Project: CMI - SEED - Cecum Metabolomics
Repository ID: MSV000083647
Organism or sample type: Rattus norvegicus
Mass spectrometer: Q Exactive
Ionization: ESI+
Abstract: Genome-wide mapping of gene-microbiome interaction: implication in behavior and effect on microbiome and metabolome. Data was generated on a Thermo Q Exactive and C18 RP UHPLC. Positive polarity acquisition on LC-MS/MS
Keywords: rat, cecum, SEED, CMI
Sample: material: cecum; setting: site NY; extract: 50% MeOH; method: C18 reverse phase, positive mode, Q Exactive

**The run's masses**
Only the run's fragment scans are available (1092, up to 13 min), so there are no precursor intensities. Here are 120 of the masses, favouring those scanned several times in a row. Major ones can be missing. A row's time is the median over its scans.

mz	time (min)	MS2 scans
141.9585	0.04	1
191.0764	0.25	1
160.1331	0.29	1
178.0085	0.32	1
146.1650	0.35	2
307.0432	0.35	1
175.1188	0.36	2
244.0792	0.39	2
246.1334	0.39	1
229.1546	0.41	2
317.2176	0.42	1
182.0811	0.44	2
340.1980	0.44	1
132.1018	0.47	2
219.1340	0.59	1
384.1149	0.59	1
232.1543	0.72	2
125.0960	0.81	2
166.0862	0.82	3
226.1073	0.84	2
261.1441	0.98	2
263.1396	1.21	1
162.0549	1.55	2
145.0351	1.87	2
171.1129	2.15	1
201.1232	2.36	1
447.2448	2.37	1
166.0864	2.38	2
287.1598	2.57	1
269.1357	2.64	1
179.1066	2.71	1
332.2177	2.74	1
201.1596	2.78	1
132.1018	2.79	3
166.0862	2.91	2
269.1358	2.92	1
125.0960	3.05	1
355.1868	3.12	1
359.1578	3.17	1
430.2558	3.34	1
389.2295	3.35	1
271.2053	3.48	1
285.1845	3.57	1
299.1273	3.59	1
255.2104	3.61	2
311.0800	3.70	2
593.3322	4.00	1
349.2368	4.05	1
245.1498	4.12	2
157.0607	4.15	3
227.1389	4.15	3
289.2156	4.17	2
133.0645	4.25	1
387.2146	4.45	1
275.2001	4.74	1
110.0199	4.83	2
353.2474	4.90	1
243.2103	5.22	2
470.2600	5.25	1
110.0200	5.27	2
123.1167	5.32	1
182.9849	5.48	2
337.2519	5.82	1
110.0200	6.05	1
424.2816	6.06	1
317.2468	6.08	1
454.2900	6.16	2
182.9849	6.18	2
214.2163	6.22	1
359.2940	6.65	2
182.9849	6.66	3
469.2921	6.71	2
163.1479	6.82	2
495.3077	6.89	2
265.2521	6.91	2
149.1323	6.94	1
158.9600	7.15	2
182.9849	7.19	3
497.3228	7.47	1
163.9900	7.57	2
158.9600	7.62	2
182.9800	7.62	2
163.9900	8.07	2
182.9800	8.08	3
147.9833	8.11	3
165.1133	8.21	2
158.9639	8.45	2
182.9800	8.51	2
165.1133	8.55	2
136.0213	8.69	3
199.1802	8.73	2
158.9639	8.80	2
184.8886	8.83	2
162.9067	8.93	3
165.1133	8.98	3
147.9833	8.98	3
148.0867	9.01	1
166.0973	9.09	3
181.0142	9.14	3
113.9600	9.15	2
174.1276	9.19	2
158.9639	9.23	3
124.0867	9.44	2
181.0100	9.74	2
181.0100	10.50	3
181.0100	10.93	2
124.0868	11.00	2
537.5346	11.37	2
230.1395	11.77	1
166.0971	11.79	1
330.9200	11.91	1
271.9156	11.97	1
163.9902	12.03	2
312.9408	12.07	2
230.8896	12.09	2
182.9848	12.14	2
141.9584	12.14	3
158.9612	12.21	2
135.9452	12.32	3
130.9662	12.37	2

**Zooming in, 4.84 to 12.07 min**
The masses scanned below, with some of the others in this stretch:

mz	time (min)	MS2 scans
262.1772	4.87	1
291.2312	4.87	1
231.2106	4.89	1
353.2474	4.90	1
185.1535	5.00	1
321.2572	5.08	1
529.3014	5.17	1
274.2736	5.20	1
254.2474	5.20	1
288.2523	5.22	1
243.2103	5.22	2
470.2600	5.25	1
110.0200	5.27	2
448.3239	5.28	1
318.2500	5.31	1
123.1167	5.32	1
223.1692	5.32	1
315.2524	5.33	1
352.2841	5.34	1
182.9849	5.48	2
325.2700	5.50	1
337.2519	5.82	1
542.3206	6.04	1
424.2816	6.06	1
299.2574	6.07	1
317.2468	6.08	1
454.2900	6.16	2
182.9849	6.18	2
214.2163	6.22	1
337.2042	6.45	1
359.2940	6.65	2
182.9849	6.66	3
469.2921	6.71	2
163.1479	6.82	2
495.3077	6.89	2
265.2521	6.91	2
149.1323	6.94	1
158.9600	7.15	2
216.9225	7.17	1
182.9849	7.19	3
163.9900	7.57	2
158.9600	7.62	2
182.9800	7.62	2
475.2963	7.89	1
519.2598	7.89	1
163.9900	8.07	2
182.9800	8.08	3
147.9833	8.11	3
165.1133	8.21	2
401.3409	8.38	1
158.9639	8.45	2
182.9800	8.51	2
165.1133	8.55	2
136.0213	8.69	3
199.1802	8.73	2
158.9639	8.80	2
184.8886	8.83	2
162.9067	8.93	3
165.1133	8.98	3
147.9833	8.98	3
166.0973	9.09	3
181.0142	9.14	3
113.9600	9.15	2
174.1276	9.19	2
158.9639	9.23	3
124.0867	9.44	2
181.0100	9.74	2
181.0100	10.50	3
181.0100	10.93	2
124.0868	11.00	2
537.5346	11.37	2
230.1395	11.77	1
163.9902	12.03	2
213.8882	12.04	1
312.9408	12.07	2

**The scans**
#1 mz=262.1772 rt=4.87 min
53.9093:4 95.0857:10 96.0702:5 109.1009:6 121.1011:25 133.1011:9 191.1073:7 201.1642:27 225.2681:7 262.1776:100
Low-mass fragments fit 121.1011 C9H13+, 109.1009 C8H13+, 95.0857 C7H11+.

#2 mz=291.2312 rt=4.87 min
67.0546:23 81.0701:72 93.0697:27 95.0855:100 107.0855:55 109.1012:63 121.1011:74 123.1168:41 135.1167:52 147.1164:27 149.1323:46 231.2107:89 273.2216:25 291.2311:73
The ion is C19H31O2+.
Annotated peaks: 67.0546: C5H7+ | 81.0701: C6H9+ | 93.0697: C7H9+ | 95.0855: C7H11+ | 107.0855: C8H11+ | 109.1012: C8H13+ | 121.1011: C9H13+ | 123.1168: C9H15+ | 135.1167: C10H15+ | 147.1164: C11H15+ | 149.1323: C11H17+ | 231.2107: C17H27+ | 273.2216: C19H29O+ | 291.2311: precursor
Chance of each structure: CC12CCC3C(CCC4CCCCC43C)C1CC(=O)OC2 as [M+H]+, p=24% | CC1(O)CCC2C(CCC3CCCCC32C)C1CCC(=O)O as [M+H-H2O]+, p=3% | not listed, p=73%

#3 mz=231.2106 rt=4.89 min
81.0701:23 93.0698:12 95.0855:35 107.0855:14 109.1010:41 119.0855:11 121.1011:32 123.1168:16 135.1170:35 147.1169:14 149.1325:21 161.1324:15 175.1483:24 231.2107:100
The ion is C17H27+.
Annotated peaks: 81.0701: C6H9+ | 93.0698: C7H9+ | 95.0855: C7H11+ | 107.0855: C8H11+ | 109.1010: C8H13+ | 119.0855: C9H11+ | 121.1011: C9H13+ | 123.1168: C9H15+ | 135.1170: C10H15+ | 147.1169: C11H15+ | 149.1325: C11H17+ | 161.1324: C12H17+ | 175.1483: C13H19+ | 231.2107: precursor

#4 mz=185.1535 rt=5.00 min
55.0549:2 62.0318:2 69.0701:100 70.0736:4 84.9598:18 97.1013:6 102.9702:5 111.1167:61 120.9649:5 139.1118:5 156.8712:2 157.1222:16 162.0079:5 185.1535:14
The ion is C11H21O2+.
Annotated peaks: 69.0701: C5H9+ | 97.1013: C7H13+ | 111.1167: C8H15+ | 139.1118: C9H15O+ | 157.1222: C9H17O2+ | 185.1535: precursor

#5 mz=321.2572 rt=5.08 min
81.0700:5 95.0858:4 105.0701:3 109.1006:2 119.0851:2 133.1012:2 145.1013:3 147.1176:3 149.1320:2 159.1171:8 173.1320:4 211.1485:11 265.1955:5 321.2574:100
Ion formula probably C24H33+.
Annotated peaks: 81.0700: C6H9+ | 95.0858: C7H11+ | 105.0701: C8H9+ | 109.1006: C8H13+ | 119.0851: C9H11+ | 133.1012: C10H13+ | 145.1013: C11H13+ | 147.1176: C11H15+ | 149.1320: C11H17+ | 159.1171: C12H15+ | 173.1320: C13H17+ | 211.1485: C16H19+ | 265.1955: C20H25+ | 321.2574: precursor

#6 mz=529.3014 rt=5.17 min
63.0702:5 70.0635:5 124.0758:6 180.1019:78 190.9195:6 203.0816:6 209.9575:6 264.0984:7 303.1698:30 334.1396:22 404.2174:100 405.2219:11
Formula candidates: C28H41N4O6+, score 0.14. Low-mass fragments fit 124.0758 C7H10NO+.

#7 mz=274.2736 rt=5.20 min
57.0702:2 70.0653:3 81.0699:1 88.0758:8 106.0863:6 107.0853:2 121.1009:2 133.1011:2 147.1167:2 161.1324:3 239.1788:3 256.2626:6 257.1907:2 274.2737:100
The ion is C16H36NO2+.
Annotated peaks: 57.0702: C4H9+ | 81.0699: C6H9+ | 107.0853: C8H11+ | 121.1009: C9H13+ | 256.2626: C16H34NO+ | 274.2737: precursor

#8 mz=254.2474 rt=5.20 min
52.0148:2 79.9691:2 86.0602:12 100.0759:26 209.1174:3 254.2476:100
The ion is C16H32NO+.
Annotated peaks: 86.0602: C4H8NO+ | 100.0759: C5H10NO+ | 254.2476: precursor

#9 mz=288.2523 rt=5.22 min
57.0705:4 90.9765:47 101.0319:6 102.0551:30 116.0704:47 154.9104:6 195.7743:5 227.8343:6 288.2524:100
Ion formula probably C16H34NO3+. This scan alone may not settle the call.
Annotated peaks: 57.0705: C4H9+ | 102.0551: C4H8NO2+ | 116.0704: C5H10NO2+ | 288.2524: precursor

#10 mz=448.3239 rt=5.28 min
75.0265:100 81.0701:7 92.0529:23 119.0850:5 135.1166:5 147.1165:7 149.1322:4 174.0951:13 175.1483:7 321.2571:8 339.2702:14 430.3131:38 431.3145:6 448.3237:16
Ion formula probably C27H46NO2S+.
Annotated peaks: 75.0265: C3H7S+ | 81.0701: C6H9+ | 92.0529: C3H10NS+ | 119.0850: C9H11+ | 135.1166: C10H15+ | 147.1165: C11H15+ | 149.1322: C11H17+ | 174.0951: C8H16NOS+ | 175.1483: C13H19+ | 321.2571: C24H33+ | 339.2702: C21H39OS+ | 430.3131: C27H44NOS+ | 448.3237: precursor

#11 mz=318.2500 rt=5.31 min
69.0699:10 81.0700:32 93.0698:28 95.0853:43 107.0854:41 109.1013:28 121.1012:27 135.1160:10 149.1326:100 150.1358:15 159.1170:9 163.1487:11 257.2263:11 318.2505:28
Ion formula probably C21H33O2+. The selected precursor is its M+1 isotope peak.

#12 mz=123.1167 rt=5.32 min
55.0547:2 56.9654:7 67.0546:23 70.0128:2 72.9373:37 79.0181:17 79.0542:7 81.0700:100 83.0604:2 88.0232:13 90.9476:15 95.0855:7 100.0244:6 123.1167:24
The ion is C9H15+.
Annotated peaks: 67.0546: C5H7+ | 79.0542: C6H7+ | 81.0700: C6H9+ | 95.0855: C7H11+ | 123.1167: precursor

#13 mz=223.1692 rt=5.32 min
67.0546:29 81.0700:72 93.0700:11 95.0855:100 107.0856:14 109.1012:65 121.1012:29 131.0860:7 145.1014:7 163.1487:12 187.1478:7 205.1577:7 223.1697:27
The ion is C14H23O2+.
Annotated peaks: 67.0546: C5H7+ | 81.0700: C6H9+ | 93.0700: C7H9+ | 95.0855: C7H11+ | 107.0856: C8H11+ | 109.1012: C8H13+ | 121.1012: C9H13+ | 145.1014: C11H13+ | 163.1487: C12H19+ | 187.1478: C14H19+ | 205.1577: C14H21O+ | 223.1697: precursor

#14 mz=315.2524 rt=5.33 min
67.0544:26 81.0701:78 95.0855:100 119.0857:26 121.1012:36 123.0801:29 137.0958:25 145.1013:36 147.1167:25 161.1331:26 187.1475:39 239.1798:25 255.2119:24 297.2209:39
The ion is C18H35O4+.
Annotated peaks: 67.0544: C5H7+ | 81.0701: C6H9+ | 95.0855: C7H11+ | 119.0857: C9H11+ | 121.1012: C9H13+ | 123.0801: C8H11O+ | 137.0958: C9H13O+ | 145.1013: C11H13+ | 147.1167: C11H15+ | 161.1331: C12H17+

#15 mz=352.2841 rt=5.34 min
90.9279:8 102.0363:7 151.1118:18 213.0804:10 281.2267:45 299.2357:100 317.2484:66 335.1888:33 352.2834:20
The ion is C21H38NO3+.
Annotated peaks: 151.1118: C10H15O+ | 281.2267: C21H29+ | 299.2357: C21H31O+ | 317.2484: C21H33O2+ | 352.2834: precursor

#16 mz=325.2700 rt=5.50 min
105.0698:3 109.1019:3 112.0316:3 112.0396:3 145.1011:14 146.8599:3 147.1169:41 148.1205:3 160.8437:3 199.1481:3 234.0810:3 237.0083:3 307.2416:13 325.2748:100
Low-mass fragments fit 112.0396 C5H6NO2+, 105.0698 C8H9+.

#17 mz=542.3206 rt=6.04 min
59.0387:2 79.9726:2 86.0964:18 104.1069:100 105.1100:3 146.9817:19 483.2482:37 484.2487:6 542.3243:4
Ion C26H50NNaO7P+, likely [M+Na]+ of C26H50NO7P; structure open. Likely class: Glycerophospholipids.
Annotated peaks: 86.0964: C5H12N+ | 104.1069: C5H14NO+ | 146.9817: C2H5NaO4P+ | 483.2482: C23H41NaO7P+ | 542.3243: precursor

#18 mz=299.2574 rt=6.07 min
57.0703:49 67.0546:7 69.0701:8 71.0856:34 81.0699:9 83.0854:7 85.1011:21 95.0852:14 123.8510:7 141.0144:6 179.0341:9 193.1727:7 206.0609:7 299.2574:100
Likely the lipid MG 15:0 (C18H36O4, [M+H-H2O]+).
Annotated peaks: 57.0703: C4H9+ | 67.0546: C5H7+ | 69.0701: C5H9+ | 71.0856: C5H11+ | 81.0699: C6H9+ | 83.0854: C6H11+ | 85.1011: C6H13+ | 95.0852: C7H11+ | 299.2574: precursor

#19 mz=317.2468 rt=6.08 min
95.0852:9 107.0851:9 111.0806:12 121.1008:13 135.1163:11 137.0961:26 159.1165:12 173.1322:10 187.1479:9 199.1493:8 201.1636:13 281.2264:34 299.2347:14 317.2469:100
Ion C21H33O2+, likely [M+H]+ of C21H32O2; structure open.
Annotated peaks: 95.0852: C7H11+ | 107.0851: C8H11+ | 111.0806: C7H11O+ | 121.1008: C9H13+ | 135.1163: C10H15+ | 137.0961: C9H13O+ | 159.1165: C12H15+ | 173.1322: C13H17+ | 187.1479: C14H19+ | 201.1636: C15H21+ | 281.2264: C21H29+ | 317.2469: precursor
Chance of each structure for C21H32O2 [M+H]+: 5beta-pregnan-3,20-dione, CC(=O)C1CCC2C3CCC4CC(=O)CCC4(C)C3CCC12C, p=37% | CC1=C2CC(O)CCC2(C)C2CCC3(C)C(=O)C(C)CC3C2C1, p=11% | CC1=C2CCC3C(CCC4(C)C3CCC4(C)O)C2(C)CCC1=O, p=5% | Aglawone, CC=C1C(=O)CC2C3CCC4CC(O)CCC4(C)C3CCC12C, p=4% | CC(=O)C1(C)CCC2C3CCC4CC(O)CCC45C(CC21C)C35, p=4% | not listed, p=39%

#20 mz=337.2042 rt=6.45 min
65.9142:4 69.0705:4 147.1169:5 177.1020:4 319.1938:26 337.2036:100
Formula candidates: C19H30ClN2O+, score 0.13. Losses from the precursor: H2O to 319.1938. Low-mass fragments fit 147.1169 C11H15+.

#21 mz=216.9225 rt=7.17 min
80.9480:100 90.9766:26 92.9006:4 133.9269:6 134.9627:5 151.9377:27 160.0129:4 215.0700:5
Reads as salt cluster ion (C2H2O4ClNa4+).

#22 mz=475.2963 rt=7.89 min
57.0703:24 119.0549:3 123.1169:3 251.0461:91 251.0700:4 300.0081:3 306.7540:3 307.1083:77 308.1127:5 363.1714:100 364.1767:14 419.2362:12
Tentatively bis(2,4-ditert-butylphenyl) hydrogen phosphate, CC(C)(C)c1ccc(OP(=O)(O)Oc2ccc(C(C)(C)C)cc2C(C)(C)C)c(C(C)(C)C)c1 (C28H43O4P, [M+H]+).
Annotated peaks: 57.0703: C4H9+ | 251.0461: C12H12O4P+ | 307.1083: C16H20O4P+ | 363.1714: C20H28O4P+
Chance of each structure for C28H43O4P [M+H]+: bis(2,4-ditert-butylphenyl) hydrogen phosphate, CC(C)(C)c1ccc(OP(=O)(O)Oc2ccc(C(C)(C)C)cc2C(C)(C)C)c(C(C)(C)C)c1, p=58% | not listed, p=42%

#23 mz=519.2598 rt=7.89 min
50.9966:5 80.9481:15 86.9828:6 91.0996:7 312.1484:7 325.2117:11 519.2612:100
Appears at about the same time as scan 22, and together they fit one molecule, C28H43O4P, as [M+H]+ there and [M+2Na-H]+ here. Going by this scan only: Ion formula probably C24H40N4NaO5S+. Another ion of the same compound would help confirm this.

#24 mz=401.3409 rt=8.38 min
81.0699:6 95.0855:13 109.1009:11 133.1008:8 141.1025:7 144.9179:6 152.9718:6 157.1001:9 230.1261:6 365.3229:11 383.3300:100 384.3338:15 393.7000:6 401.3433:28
Ion C27H45O2+, likely [M+H]+ of C27H44O2; structure open. This scan alone may not settle the call.
Annotated peaks: 81.0699: C6H9+ | 95.0855: C7H11+ | 109.1009: C8H13+ | 133.1008: C10H13+ | 157.1001: C12H13+ | 383.3300: C27H43O+ | 401.3433: precursor
Chance of each structure for C27H44O2 [M+H]+: alfacalcidol, C=C1C(=CC=C2CCCC3(C)C2CCC3C(C)CCCC(C)C)CC(O)CC1O, p=29% | cholesta-5,7-dien-3beta,25-diol, CC(CCCC(C)(C)O)C1CCC2C3=CC=C4CC(O)CCC4(C)C3CCC21C, p=7% | 7-Oxocholesterol, CC(C)CCCC(C)C1CCC2C3C(=O)C=C4CC(O)CCC4(C)C3CCC12C, p=6% | not listed, p=58%

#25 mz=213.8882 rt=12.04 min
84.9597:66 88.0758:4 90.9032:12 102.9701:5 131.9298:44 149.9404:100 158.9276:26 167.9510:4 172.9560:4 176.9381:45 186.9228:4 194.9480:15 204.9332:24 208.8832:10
Likely inorganic or metal-containing ion.

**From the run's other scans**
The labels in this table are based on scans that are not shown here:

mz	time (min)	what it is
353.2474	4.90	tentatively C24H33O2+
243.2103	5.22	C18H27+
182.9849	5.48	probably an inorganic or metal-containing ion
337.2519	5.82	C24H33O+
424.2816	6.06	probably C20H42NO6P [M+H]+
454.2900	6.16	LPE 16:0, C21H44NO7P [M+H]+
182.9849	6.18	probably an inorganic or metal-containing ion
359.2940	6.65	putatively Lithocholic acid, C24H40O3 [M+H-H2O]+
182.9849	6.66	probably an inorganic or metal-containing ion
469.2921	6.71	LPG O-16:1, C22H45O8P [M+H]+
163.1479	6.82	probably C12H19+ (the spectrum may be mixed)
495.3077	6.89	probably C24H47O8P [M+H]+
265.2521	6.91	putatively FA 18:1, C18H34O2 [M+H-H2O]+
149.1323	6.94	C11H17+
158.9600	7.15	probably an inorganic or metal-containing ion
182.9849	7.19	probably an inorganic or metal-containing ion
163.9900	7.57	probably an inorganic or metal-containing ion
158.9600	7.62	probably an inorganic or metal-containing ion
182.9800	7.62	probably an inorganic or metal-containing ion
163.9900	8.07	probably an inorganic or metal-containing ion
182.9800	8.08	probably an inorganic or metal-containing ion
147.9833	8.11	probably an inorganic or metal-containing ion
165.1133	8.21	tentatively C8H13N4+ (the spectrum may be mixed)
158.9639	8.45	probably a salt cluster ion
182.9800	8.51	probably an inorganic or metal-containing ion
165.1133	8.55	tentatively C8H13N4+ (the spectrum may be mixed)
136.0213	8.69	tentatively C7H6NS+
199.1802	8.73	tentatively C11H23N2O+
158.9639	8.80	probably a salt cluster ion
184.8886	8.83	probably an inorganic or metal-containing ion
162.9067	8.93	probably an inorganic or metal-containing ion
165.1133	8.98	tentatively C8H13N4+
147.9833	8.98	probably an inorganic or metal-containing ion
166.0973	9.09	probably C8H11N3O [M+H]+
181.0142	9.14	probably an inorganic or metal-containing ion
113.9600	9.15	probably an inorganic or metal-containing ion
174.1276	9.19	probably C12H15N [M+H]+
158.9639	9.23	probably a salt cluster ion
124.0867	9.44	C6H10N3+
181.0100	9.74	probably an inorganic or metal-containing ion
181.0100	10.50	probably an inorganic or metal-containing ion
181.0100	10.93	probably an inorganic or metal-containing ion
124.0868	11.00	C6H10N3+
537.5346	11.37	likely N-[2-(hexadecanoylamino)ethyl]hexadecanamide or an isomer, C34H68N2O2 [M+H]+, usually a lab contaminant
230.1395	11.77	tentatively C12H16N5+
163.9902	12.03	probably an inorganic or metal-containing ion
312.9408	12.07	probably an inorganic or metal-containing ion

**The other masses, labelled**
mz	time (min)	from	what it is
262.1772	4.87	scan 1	unlabelled
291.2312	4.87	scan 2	C19H31O2+
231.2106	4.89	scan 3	C17H27+
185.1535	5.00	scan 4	C11H21O2+
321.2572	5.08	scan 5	tentatively C24H33+
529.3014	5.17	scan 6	unlabelled
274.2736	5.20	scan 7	C16H36NO2+
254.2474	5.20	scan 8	C16H32NO+
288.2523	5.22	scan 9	tentatively C16H34NO3+
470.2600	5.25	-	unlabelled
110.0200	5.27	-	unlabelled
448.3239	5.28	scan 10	tentatively C27H46NO2S+
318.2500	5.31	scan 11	perhaps an isotope peak of C21H33O2+
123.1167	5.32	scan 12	C9H15+
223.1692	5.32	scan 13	C14H23O2+
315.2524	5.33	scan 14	C18H35O4+
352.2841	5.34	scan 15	C21H38NO3+
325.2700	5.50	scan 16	unlabelled
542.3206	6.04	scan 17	probably C26H50NO7P [M+Na]+
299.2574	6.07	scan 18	likely MG 15:0, C18H36O4 [M+H-H2O]+
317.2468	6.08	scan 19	probably C21H32O2 [M+H]+
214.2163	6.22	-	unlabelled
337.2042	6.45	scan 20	unlabelled
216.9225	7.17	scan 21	probably a salt cluster ion
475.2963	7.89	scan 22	tentatively bis(2,4-ditert-butylphenyl) hydrogen phosphate, C28H43O4P [M+H]+, usually a lab contaminant
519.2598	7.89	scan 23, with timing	tentatively C24H40N4NaO5S+, though it may just be [M+2Na-H]+ of the molecule that gives 475.2963 (C28H43O4P), usually a lab contaminant
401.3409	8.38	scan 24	probably C27H44O2 [M+H]+
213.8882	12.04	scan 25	probably an inorganic or metal-containing ion